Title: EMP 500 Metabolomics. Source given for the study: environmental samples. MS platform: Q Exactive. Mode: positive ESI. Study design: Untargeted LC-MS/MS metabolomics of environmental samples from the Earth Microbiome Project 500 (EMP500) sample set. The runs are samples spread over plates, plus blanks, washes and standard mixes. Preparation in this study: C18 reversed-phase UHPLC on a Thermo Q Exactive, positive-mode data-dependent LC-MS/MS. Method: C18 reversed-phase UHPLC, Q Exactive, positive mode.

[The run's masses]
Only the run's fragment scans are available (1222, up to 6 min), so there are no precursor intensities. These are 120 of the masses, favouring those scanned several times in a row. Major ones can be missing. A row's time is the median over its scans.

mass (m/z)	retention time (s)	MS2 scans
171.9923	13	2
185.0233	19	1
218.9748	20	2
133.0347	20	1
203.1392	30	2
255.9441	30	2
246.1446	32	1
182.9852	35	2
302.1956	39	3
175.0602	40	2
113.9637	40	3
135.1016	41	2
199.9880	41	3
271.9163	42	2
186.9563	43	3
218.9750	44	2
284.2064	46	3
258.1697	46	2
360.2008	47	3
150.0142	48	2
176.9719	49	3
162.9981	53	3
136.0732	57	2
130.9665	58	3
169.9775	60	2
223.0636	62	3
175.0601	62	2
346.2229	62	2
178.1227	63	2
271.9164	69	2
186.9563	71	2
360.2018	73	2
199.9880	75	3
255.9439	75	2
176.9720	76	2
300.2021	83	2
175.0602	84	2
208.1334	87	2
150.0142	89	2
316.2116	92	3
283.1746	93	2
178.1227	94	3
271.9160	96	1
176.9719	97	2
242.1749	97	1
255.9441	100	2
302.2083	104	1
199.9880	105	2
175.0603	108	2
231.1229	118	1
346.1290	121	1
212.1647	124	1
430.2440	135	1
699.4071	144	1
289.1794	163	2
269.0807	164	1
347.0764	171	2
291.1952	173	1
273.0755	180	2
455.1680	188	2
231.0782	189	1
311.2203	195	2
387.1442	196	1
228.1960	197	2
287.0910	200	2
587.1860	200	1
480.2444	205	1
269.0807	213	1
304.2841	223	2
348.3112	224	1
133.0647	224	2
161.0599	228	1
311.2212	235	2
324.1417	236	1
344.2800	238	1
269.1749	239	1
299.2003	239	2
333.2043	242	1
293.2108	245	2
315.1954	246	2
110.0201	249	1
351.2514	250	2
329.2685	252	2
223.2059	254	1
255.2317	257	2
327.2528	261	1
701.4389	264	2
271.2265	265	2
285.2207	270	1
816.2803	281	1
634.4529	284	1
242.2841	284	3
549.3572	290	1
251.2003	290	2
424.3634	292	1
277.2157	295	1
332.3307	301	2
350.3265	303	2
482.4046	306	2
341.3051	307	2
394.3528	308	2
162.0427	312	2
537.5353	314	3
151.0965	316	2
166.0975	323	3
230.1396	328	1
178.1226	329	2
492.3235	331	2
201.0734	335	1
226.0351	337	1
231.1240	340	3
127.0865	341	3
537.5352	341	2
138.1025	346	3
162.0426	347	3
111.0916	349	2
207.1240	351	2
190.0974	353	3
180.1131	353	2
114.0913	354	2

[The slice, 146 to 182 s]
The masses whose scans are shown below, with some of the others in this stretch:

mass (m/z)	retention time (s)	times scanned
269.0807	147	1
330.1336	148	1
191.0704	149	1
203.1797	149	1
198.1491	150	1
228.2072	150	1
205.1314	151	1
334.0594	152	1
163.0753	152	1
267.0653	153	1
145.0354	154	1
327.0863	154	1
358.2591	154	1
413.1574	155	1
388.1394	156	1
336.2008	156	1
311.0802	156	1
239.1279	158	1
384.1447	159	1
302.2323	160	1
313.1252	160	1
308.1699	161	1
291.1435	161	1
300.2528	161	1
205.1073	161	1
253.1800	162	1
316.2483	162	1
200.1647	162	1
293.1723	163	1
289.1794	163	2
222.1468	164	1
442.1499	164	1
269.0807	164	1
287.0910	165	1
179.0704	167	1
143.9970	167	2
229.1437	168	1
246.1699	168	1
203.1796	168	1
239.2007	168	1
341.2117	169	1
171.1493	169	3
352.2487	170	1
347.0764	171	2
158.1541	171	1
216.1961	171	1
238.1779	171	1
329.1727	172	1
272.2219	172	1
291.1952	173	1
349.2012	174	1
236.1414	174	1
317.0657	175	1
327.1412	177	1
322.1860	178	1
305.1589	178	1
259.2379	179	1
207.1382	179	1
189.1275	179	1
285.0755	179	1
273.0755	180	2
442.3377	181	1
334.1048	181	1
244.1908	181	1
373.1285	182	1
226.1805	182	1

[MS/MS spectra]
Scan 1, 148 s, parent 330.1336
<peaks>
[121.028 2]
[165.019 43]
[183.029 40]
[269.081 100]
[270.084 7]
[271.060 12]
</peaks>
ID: Tentative composition C18H20NO5+.
Fragment ions: 165.019: C8H5O4+; 183.029: C8H7O5+; 269.081: C16H13O4+ loss of C2H7NO; 271.060: C15H11O5+ loss of C3H9N

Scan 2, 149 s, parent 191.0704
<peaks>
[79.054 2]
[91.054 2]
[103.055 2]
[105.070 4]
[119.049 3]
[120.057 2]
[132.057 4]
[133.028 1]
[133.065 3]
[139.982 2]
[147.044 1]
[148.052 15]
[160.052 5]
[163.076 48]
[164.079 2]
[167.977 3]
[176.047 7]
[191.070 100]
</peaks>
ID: Composition C11H11O3+; not identified further. Likely class: Cinnamic acids and derivatives.
Fragment ions: 103.055: C8H7+ loss of C3H4O3; 105.070: C8H9+ loss of C3H2O3; 119.049: C8H7O+ loss of C3H4O2; 133.065: C9H9O+ loss of C2H2O2; 148.052: C9H8O2+•; 160.052: C10H8O2+•; 163.076: C10H11O2+ loss of CO; 176.047: C10H8O3+•; 191.070: C11H11O3+ precursor

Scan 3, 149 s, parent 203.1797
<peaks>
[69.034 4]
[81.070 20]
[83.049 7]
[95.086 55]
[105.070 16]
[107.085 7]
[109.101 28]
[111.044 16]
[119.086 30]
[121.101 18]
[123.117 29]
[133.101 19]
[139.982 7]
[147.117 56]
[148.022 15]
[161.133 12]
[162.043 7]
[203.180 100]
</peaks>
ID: Composition C15H23+; not identified further.
Fragment ions: 81.070: C6H9+; 95.086: C7H11+; 105.070: C8H9+ loss of C7H14; 107.085: C8H11+ loss of C7H12; 109.101: C8H13+ loss of C7H10; 119.086: C9H11+ loss of C6H12; 121.101: C9H13+ loss of C6H10; 123.117: C9H15+ loss of C6H8; 133.101: C10H13+ loss of C5H10; 147.117: C11H15+ loss of C4H8; 161.133: C12H17+ loss of C3H6; 203.180: C15H23+ precursor

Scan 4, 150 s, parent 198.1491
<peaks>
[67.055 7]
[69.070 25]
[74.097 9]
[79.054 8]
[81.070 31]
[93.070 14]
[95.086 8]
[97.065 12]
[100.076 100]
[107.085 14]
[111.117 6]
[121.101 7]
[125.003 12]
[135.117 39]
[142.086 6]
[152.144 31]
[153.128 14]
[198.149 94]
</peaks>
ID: Composition C11H20NO2+; not identified further.
Fragment ions: 67.055: C5H7+; 69.070: C5H9+; 74.097: C4H12N+; 79.054: C6H7+; 81.070: C6H9+; 93.070: C7H9+; 95.086: C7H11+; 97.065: C6H9O+; 100.076: C5H10NO+ loss of C6H10O; 107.085: C8H11+ loss of C3H9NO2; 111.117: C8H15+ loss of C3H5NO2; 121.101: C9H13+ loss of C2H7NO2; 135.117: C10H15+ loss of CH5NO2; 142.086: C7H12NO2+ loss of C4H8; 152.144: C10H18N+ loss of CH2O2; 153.128: C10H17O+ loss of CH3NO; 198.149: C11H20NO2+ precursor

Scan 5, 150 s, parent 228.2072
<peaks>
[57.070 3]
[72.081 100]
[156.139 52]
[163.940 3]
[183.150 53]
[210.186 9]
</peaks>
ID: Composition C12H26N3O+; not identified further.
Fragment ions: 72.081: C4H10N+; 156.139: C9H18NO+ loss of C3H8N2; 183.150: C10H19N2O+ loss of C2H7N

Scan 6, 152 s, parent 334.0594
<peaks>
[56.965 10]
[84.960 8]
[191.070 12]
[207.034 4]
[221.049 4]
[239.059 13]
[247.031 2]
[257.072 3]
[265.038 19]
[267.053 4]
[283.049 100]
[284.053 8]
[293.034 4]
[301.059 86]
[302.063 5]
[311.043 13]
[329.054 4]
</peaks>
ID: Likely metal adduct ion.

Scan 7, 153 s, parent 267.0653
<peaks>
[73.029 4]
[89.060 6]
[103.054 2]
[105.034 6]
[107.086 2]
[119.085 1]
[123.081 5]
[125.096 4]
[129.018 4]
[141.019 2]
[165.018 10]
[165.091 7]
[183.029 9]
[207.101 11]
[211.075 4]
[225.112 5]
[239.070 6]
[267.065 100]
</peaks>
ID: Losses from the precursor: CO to 239.070. By mass alone: 125.096 C8H13O+, 103.054 C8H7+, 89.060 C4H9O2+, 73.029 C3H5O2+. Possible markers: 89.060 (polyethylene glycol unit).

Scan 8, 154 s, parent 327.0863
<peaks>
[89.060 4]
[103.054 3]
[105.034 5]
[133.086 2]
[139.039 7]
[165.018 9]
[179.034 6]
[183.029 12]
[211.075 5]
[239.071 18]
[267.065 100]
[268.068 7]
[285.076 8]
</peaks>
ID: Ion C18H15O6+, likely [M+H]+ of C18H14O6; structure open.
Fragment ions: 105.034: C7H5O+; 139.039: C7H7O3+; 165.018: C8H5O4+; 179.034: C9H7O4+; 183.029: C8H7O5+; 211.075: C14H11O2+; 239.071: C15H11O3+ loss of C3H4O3; 267.065: C16H11O4+ loss of C2H4O2; 285.076: C16H13O5+ loss of C2H2O

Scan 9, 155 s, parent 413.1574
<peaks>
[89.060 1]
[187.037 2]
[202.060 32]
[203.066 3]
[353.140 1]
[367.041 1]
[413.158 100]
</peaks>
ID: Ion C21H26NaO7+, likely [M+Na]+ of C21H26O7; structure open.
Fragment ions: 187.037: C9H8NaO3+; 202.060: C10H11NaO3+•; 413.158: C21H26NaO7+ precursor

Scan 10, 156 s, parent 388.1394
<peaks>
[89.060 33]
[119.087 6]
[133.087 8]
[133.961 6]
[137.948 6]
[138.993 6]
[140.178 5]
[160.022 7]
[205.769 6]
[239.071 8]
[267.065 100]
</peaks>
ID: Tentative composition C20H22NO7+.
Fragment ions: 89.060: C4H9O2+; 119.087: C9H11+; 133.087: C6H13O3+; 239.071: C15H11O3+; 267.065: C16H11O4+

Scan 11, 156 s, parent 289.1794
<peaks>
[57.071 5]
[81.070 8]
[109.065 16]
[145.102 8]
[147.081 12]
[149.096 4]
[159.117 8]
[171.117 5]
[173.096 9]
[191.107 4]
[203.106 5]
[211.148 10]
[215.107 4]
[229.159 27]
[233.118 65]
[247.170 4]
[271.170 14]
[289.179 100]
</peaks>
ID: Composition C18H25O3+; not identified further.
Fragment ions: 57.071: C4H9+; 81.070: C6H9+; 109.065: C7H9O+; 145.102: C11H13+; 147.081: C10H11O+; 149.096: C10H13O+; 159.117: C12H15+; 171.117: C13H15+; 173.096: C12H13O+; 191.107: C12H15O2+ loss of C6H10O; 203.106: C13H15O2+ loss of C5H10O; 211.148: C16H19+ loss of C2H6O3; 215.107: C14H15O2+ loss of C4H10O; 229.159: C16H21O+ loss of C2H4O2; 233.118: C14H17O3+ loss of C4H8; 247.170: C16H23O2+ loss of C2H2O; 271.170: C18H23O2+ loss of H2O; 289.179: C18H25O3+ precursor

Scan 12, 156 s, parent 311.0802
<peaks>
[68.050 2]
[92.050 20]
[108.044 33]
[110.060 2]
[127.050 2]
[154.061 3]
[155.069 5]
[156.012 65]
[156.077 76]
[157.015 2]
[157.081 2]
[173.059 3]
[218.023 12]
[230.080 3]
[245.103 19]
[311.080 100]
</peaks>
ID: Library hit: Sulfadimethoxine; C12H14N4O4S; [M+H]+; COc1cc(NS(=O)(=O)c2ccc(N)cc2)nc(OC)n1. The spectrum does not separate it from Sulfadoxine (COc1ncnc(NS(=O)(=O)c2ccc(N)cc2)c1OC). Class: Benzenoids / Benzene and substituted derivatives.
Fragment ions: 92.050: C6H6N+; 108.044: C6H6NO+; 110.060: C6H8NO+; 127.050: C5H7N2O2+; 154.061: C6H8N3O2+; 156.012: C6H6NO2S+; 156.077: C6H10N3O2+; 218.023: C6H8N3O4S+ loss of C6H7N; 245.103: C12H13N4O2+ loss of H2O2S; 311.080: C12H15N4O4S+ precursor

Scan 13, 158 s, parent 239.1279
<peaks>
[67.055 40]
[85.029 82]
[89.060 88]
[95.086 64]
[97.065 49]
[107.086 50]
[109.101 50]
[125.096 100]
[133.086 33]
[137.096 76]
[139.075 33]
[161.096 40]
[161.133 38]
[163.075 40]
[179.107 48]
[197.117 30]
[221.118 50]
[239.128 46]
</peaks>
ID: Ion C13H19O4+; neutral C13H18O4, RDBE 5; structure open.
Fragment ions: 67.055: C5H7+; 85.029: C4H5O2+; 89.060: C4H9O2+; 95.086: C7H11+; 97.065: C6H9O+; 107.086: C8H11+; 109.101: C8H13+; 125.096: C8H13O+; 133.086: C6H13O3+; 137.096: C9H13O+; 139.075: C8H11O2+; 161.096: C11H13O+ loss of C2H6O3; 161.133: C12H17+ loss of CH2O4; 163.075: C10H11O2+ loss of C3H8O2; 179.107: C11H15O2+ loss of C2H4O2; 197.117: C11H17O3+ loss of C2H2O; 221.118: C13H17O3+ loss of H2O; 239.128: C13H19O4+ precursor

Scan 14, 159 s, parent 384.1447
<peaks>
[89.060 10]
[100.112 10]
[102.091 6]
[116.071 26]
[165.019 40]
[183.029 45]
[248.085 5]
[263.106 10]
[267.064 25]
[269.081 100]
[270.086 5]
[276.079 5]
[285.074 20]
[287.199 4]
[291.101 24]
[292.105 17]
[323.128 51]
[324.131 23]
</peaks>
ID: Tentative composition C21H22NO6+.
Fragment ions: 100.112: C6H14N+; 102.091: C5H12NO+; 116.071: C5H10NO2+; 165.019: C8H5O4+; 183.029: C8H7O5+; 263.106: C18H15O2+; 267.064: C16H11O4+; 269.081: C16H13O4+; 291.101: C19H15O3+ loss of C2H7NO3; 323.128: C20H19O4+ loss of CH3NO2

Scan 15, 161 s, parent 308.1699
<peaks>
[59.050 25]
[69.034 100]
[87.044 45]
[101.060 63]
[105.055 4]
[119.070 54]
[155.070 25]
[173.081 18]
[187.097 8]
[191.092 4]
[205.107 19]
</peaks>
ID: Ion C13H26NO7+, likely [M+NH4]+ of C13H22O7; structure open. Likely class: Carboxylic acids and derivatives.
Fragment ions: 59.050: C3H7O+; 69.034: C4H5O+; 87.044: C4H7O2+; 101.060: C5H9O2+; 119.070: C5H11O3+; 155.070: C8H11O3+; 173.081: C8H13O4+; 187.097: C9H15O4+; 191.092: C8H15O5+; 205.107: C9H17O5+
Chance of each structure for C13H22O7 [M+NH4]+: COC(=O)CC(C)OC(=O)CC(C)OC(=O)CC(C)O 0.46; none of these 0.54

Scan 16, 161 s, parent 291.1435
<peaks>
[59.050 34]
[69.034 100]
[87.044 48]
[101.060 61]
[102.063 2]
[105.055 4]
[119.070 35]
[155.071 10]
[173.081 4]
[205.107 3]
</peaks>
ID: Comes out with scan 15, and the two masses fit one molecule, C13H22O7, as [M+NH4]+ there and [M+H]+ here. [M+H]+ of C13H22O7; best candidate, uncertain: COC(=O)CC(C)OC(=O)CC(C)OC(=O)CC(C)O. Likely class: Carboxylic acids and derivatives.
Fragment ions: 59.050: C3H7O+; 69.034: C4H5O+; 87.044: C4H7O2+; 101.060: C5H9O2+; 119.070: C5H11O3+; 155.071: C8H11O3+; 173.081: C8H13O4+
Chance of each structure for C13H22O7 [M+H]+: COC(=O)CC(C)OC(=O)CC(C)OC(=O)CC(C)O 0.54; 3-[3-(4-hydroxybutanoyloxy)pentanoyloxy]butanoic acid, CCC(CC(=O)OC(C)CC(=O)O)OC(=O)CCCO 0.04; none of these 0.42

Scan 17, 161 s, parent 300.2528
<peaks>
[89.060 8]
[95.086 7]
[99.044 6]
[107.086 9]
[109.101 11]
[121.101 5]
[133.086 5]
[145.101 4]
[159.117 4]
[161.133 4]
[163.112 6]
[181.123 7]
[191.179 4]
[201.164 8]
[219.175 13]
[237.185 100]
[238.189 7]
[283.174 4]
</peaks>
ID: Ion C17H34NO3+, likely [M+NH4]+ of C17H30O3; structure open.
Fragment ions: 95.086: C7H11+; 99.044: C5H7O2+; 107.086: C8H11+; 109.101: C8H13+; 121.101: C9H13+; 161.133: C12H17+; 163.112: C11H15O+; 191.179: C14H23+; 201.164: C15H21+; 219.175: C15H23O+; 237.185: C15H25O2+

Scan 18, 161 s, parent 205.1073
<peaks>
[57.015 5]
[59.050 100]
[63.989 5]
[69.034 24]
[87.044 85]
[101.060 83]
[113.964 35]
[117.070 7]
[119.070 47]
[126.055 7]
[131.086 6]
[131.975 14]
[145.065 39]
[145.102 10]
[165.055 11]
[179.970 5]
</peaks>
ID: Ion C9H17O5+, likely [M+H]+ of C9H16O5; structure open.
Fragment ions: 59.050: C3H7O+; 69.034: C4H5O+; 87.044: C4H7O2+; 101.060: C5H9O2+; 119.070: C5H11O3+ loss of C4H6O2
Chance of each structure for C9H16O5 [M+H]+: [(2R)-4-methoxy-4-oxobutan-2-yl] (3R)-3-hydroxybutanoate, COC(=O)CC(C)OC(=O)CC(C)O (in silico) 0.11; none of these 0.89

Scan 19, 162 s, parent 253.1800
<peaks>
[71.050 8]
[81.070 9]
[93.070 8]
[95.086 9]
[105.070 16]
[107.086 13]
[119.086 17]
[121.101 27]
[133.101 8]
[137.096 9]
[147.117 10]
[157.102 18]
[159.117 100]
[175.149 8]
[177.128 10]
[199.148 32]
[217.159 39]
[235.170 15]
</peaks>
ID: Ion C15H25O3+, likely [M+H]+ of C15H24O3; structure open.
Fragment ions: 71.050: C4H7O+; 81.070: C6H9+; 93.070: C7H9+; 95.086: C7H11+; 105.070: C8H9+; 107.086: C8H11+; 119.086: C9H11+; 121.101: C9H13+; 133.101: C10H13+; 137.096: C9H13O+; 147.117: C11H15+; 157.102: C12H13+; 159.117: C12H15+; 175.149: C13H19+ loss of C2H6O3; 177.128: C12H17O+ loss of C3H8O2; 199.148: C15H19+ loss of 3 H2O; 217.159: C15H21O+ loss of 2 H2O; 235.170: C15H23O2+ loss of H2O

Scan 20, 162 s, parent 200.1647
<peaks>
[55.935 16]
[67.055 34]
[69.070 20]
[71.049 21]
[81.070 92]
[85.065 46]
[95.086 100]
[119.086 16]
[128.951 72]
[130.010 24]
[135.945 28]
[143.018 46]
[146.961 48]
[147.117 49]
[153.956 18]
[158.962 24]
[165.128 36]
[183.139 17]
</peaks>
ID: Composition C11H22NO2+; not identified further.
Fragment ions: 67.055: C5H7+; 69.070: C5H9+; 71.049: C4H7O+; 81.070: C6H9+; 85.065: C5H9O+; 95.086: C7H11+; 119.086: C9H11+; 147.117: C11H15+ loss of 2 H2O + NH3; 165.128: C11H17O+ loss of H2O + NH3; 183.139: C11H19O2+ loss of NH3

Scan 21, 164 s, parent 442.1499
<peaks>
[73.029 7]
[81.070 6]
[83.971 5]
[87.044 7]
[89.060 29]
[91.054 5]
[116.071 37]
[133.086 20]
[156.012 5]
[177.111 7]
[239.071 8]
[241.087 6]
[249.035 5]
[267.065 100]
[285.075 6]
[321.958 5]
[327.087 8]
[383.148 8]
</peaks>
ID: By mass alone: 133.086 C6H13O3+, 116.071 C5H10NO2+, 89.060 C4H9O2+, 87.044 C4H7O2+, 81.070 C6H9+, 73.029 C3H5O2+. Possible markers: 133.086 (polyethylene glycol unit), 89.060 (polyethylene glycol unit).

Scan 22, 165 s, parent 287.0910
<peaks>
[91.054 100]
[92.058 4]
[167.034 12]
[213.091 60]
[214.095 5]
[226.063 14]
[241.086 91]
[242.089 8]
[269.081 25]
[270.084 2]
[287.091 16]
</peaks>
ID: Ion C16H15O5+, likely [M+H]+ of C16H14O5; structure open.
Fragment ions: 91.054: C7H7+; 167.034: C8H7O4+; 213.091: C14H13O2+ loss of C2H2O3; 226.063: C14H10O3+•; 241.086: C15H13O3+ loss of CH2O2; 269.081: C16H13O4+ loss of H2O; 287.091: C16H15O5+ precursor

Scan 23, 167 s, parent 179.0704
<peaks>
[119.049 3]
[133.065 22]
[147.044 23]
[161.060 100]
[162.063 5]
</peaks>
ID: Composition C10H11O3+; not identified further.
Fragment ions: 133.065: C9H9O+ loss of CH2O2; 147.044: C9H7O2+ loss of CH4O; 161.060: C10H9O2+ loss of H2O

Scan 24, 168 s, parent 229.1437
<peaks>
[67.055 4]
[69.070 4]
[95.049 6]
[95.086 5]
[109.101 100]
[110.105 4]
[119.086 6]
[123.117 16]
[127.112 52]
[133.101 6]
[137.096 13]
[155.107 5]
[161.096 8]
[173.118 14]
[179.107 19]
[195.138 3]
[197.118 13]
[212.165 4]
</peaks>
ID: Ion C12H21O4+, likely [M+H]+ of C12H20O4; structure open. Likely class: Keto acids and derivatives.
Fragment ions: 67.055: C5H7+; 95.049: C6H7O+; 95.086: C7H11+; 109.101: C8H13+; 119.086: C9H11+; 123.117: C9H15+; 127.112: C8H15O+; 133.101: C10H13+; 137.096: C9H13O+ loss of C3H8O3; 155.107: C9H15O2+ loss of C3H6O2; 161.096: C11H13O+; 173.118: C9H17O3+ loss of C3H4O; 179.107: C11H15O2+; 197.118: C11H17O3+ loss of CH4O

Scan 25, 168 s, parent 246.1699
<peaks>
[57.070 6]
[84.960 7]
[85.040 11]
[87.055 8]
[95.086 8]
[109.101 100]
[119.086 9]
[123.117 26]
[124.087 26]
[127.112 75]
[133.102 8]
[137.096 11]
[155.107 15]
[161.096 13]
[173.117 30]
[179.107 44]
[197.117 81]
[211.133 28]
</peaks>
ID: Comes out with scan 24, and the two masses fit one molecule, C12H20O4, as [M+H]+ there and [M+NH4]+ here. The ion is then C12H24NO4+.
Fragment ions: 57.070: C4H9+; 95.086: C7H11+; 109.101: C8H13+; 119.086: C9H11+; 123.117: C9H15+; 127.112: C8H15O+; 133.102: C10H13+; 137.096: C9H13O+; 155.107: C9H15O2+ loss of C3H9NO2; 161.096: C11H13O+; 173.117: C9H17O3+ loss of C3H7NO; 179.107: C11H15O2+; 197.117: C11H17O3+; 211.133: C12H19O3+ loss of H2O + NH3

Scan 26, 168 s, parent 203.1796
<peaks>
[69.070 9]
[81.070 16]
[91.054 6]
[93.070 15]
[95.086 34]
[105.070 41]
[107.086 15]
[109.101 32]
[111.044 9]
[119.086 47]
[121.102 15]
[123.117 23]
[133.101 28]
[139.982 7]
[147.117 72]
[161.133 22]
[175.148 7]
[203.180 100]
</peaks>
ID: Composition C15H23+; not identified further.
Fragment ions: 69.070: C5H9+; 81.070: C6H9+; 91.054: C7H7+; 93.070: C7H9+; 95.086: C7H11+; 105.070: C8H9+ loss of C7H14; 107.086: C8H11+ loss of C7H12; 109.101: C8H13+ loss of C7H10; 119.086: C9H11+ loss of C6H12; 121.102: C9H13+ loss of C6H10; 123.117: C9H15+ loss of C6H8; 133.101: C10H13+ loss of C5H10; 147.117: C11H15+ loss of C4H8; 161.133: C12H17+ loss of C3H6; 175.148: C13H19+ loss of C2H4; 203.180: C15H23+ precursor

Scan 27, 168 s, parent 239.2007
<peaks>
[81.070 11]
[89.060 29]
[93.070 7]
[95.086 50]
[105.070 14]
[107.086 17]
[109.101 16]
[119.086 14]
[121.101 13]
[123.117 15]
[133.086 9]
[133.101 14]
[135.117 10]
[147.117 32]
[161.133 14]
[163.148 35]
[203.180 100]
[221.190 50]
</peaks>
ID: Ion C15H27O2+, likely [M+H]+ of C15H26O2; structure open. Likely class: Prenol lipids.
Fragment ions: 81.070: C6H9+; 93.070: C7H9+; 95.086: C7H11+; 105.070: C8H9+; 107.086: C8H11+; 109.101: C8H13+; 119.086: C9H11+; 121.101: C9H13+; 123.117: C9H15+; 135.117: C10H15+; 161.133: C12H17+; 163.148: C12H19+ loss of C3H8O2; 203.180: C15H23+ loss of 2 H2O; 221.190: C15H25O+ loss of H2O

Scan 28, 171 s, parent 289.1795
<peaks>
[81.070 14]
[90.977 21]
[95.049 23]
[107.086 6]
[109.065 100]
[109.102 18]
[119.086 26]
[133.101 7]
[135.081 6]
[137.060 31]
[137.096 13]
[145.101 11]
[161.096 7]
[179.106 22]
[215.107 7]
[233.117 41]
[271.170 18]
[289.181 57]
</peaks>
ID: Composition C18H25O3+; not identified further.
Fragment ions: 81.070: C6H9+; 95.049: C6H7O+; 107.086: C8H11+; 109.065: C7H9O+; 109.102: C8H13+; 119.086: C9H11+; 133.101: C10H13+; 135.081: C9H11O+; 137.060: C8H9O2+; 137.096: C9H13O+; 145.101: C11H13+; 161.096: C11H13O+; 179.106: C11H15O2+; 215.107: C14H15O2+ loss of C4H10O; 233.117: C14H17O3+ loss of C4H8; 271.170: C18H23O2+ loss of H2O; 289.181: C18H25O3+ precursor

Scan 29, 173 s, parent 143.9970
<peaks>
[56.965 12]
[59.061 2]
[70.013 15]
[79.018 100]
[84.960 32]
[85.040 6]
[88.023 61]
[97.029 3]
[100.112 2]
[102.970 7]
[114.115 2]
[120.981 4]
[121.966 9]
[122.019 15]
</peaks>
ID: By mass alone: 79.018 C5H3O+.

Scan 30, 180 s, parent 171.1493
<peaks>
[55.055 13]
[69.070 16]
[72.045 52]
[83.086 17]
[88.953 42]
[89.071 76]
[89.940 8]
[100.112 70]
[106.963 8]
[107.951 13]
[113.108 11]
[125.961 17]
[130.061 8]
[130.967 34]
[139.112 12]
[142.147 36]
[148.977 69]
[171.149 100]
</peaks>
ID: Ion C9H19N2O+, likely [M+H]+ of C9H18N2O; structure open.
Fragment ions: 55.055: C4H7+; 69.070: C5H9+; 72.045: C3H6NO+ loss of C6H13N; 83.086: C6H11+ loss of C3H8N2O; 89.071: C3H9N2O+ loss of C6H10; 100.112: C6H14N+ loss of C3H5NO; 113.108: C6H13N2+ loss of C3H6O; 171.149: C9H19N2O+ precursor
Chance of each structure for C9H18N2O [M+H]+: 3-Cyclohexyl-1,1-dimethylurea, CN(C)C(=O)NC1CCCCC1 0.32; 1-Cyclohexyl-3-ethylurea, CCNC(=O)NC1CCCCC1 0.04; none of these 0.64

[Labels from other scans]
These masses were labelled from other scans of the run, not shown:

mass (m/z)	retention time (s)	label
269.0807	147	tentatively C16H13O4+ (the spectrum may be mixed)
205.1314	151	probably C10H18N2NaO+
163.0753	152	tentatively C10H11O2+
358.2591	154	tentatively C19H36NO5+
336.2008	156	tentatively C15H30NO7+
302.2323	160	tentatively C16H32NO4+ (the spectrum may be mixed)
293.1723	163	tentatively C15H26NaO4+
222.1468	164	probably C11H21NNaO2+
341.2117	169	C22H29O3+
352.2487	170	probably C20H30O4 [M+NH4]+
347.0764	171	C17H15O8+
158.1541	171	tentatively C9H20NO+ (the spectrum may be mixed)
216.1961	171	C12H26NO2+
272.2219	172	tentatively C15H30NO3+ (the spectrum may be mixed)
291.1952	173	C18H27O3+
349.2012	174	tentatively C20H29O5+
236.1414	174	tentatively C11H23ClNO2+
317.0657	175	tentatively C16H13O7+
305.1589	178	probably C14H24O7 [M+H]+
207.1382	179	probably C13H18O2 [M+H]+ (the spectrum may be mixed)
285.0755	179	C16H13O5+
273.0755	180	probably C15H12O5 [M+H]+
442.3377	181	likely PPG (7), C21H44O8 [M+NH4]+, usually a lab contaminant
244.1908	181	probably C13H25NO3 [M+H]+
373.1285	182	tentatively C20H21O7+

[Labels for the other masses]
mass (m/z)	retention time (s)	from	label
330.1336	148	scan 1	tentatively C18H20NO5+
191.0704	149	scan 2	C11H11O3+
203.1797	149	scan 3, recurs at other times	C15H23+ (perhaps background, or a peak's tail)
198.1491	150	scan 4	C11H20NO2+
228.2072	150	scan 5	C12H26N3O+
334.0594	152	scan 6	probably a metal adduct ion
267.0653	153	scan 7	unknown
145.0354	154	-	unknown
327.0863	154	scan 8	probably C18H14O6 [M+H]+
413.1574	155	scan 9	probably C21H26O7 [M+Na]+
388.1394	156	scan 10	tentatively C20H22NO7+
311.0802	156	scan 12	putatively Sulfadimethoxine or an isomer, C12H14N4O4S [M+H]+, often an added standard
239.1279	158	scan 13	C13H19O4+
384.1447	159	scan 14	tentatively C21H22NO6+
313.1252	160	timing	probably [M+Na]+ of the molecule that gives 291.1435 (tentatively COC(=O)CC(C)OC(=O)CC(C)OC(=O)CC(C)O)
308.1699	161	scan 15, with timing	probably [M+NH4]+ of the molecule that gives 291.1435 (tentatively COC(=O)CC(C)OC(=O)CC(C)OC(=O)CC(C)O)
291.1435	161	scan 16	tentatively COC(=O)CC(C)OC(=O)CC(C)OC(=O)CC(C)O, C13H22O7 [M+H]+
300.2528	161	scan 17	probably C17H30O3 [M+NH4]+
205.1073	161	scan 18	probably C9H16O5 [M+H]+
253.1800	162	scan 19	probably C15H24O3 [M+H]+
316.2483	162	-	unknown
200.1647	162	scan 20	C11H22NO2+
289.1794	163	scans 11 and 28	C18H25O3+
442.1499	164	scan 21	unknown
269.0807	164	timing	probably [M+H-H2O]+ of the molecule that gives 287.0910 (C16H14O5)
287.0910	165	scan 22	probably C16H14O5 [M+H]+
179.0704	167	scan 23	C10H11O3+
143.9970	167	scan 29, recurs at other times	unknown (perhaps background, or a peak's tail)
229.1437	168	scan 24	probably C12H20O4 [M+H]+
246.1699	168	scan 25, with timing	probably [M+NH4]+ of the molecule that gives 229.1437 (C12H20O4)
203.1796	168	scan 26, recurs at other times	C15H23+ (perhaps background, or a peak's tail)
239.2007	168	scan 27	probably C15H26O2 [M+H]+
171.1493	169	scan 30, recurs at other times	probably C9H18N2O [M+H]+ (perhaps background, or a peak's tail)
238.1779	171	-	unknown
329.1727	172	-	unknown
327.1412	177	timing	probably [M+Na]+ of the molecule that gives 305.1589 (C14H24O7)
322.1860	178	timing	probably [M+NH4]+ of the molecule that gives 305.1589 (C14H24O7)
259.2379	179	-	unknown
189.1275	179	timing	probably [M+H-H2O]+ of the molecule that gives 207.1382 (C13H18O2)
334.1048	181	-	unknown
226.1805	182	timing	probably [M+H-H2O]+ of the molecule that gives 244.1908 (C13H25NO3)

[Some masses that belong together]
- At 161 s, 3 masses probably come from one molecule, tentatively COC(=O)CC(C)OC(=O)CC(C)OC(=O)CC(C)O (C13H22O7): 291.1435 [M+H]+, 313.1252 [M+Na]+ and 308.1699 [M+NH4]+.
- At 165 s, 2 masses probably come from one molecule, C16H14O5: 287.0910 [M+H]+ and 269.0807 [M+H-H2O]+.
- At 168 s, 2 masses probably come from one molecule, C12H20O4: 229.1437 [M+H]+ and 246.1699 [M+NH4]+.
- At 178 s, 3 masses probably come from one molecule, C14H24O7: 305.1589 [M+H]+, 327.1412 [M+Na]+ and 322.1860 [M+NH4]+.
- At 179 s, 2 masses probably come from one molecule, C13H18O2: 207.1382 [M+H]+ and 189.1275 [M+H-H2O]+.
- At 181 s, 2 masses probably come from one molecule, C13H25NO3: 244.1908 [M+H]+ and 226.1805 [M+H-H2O]+.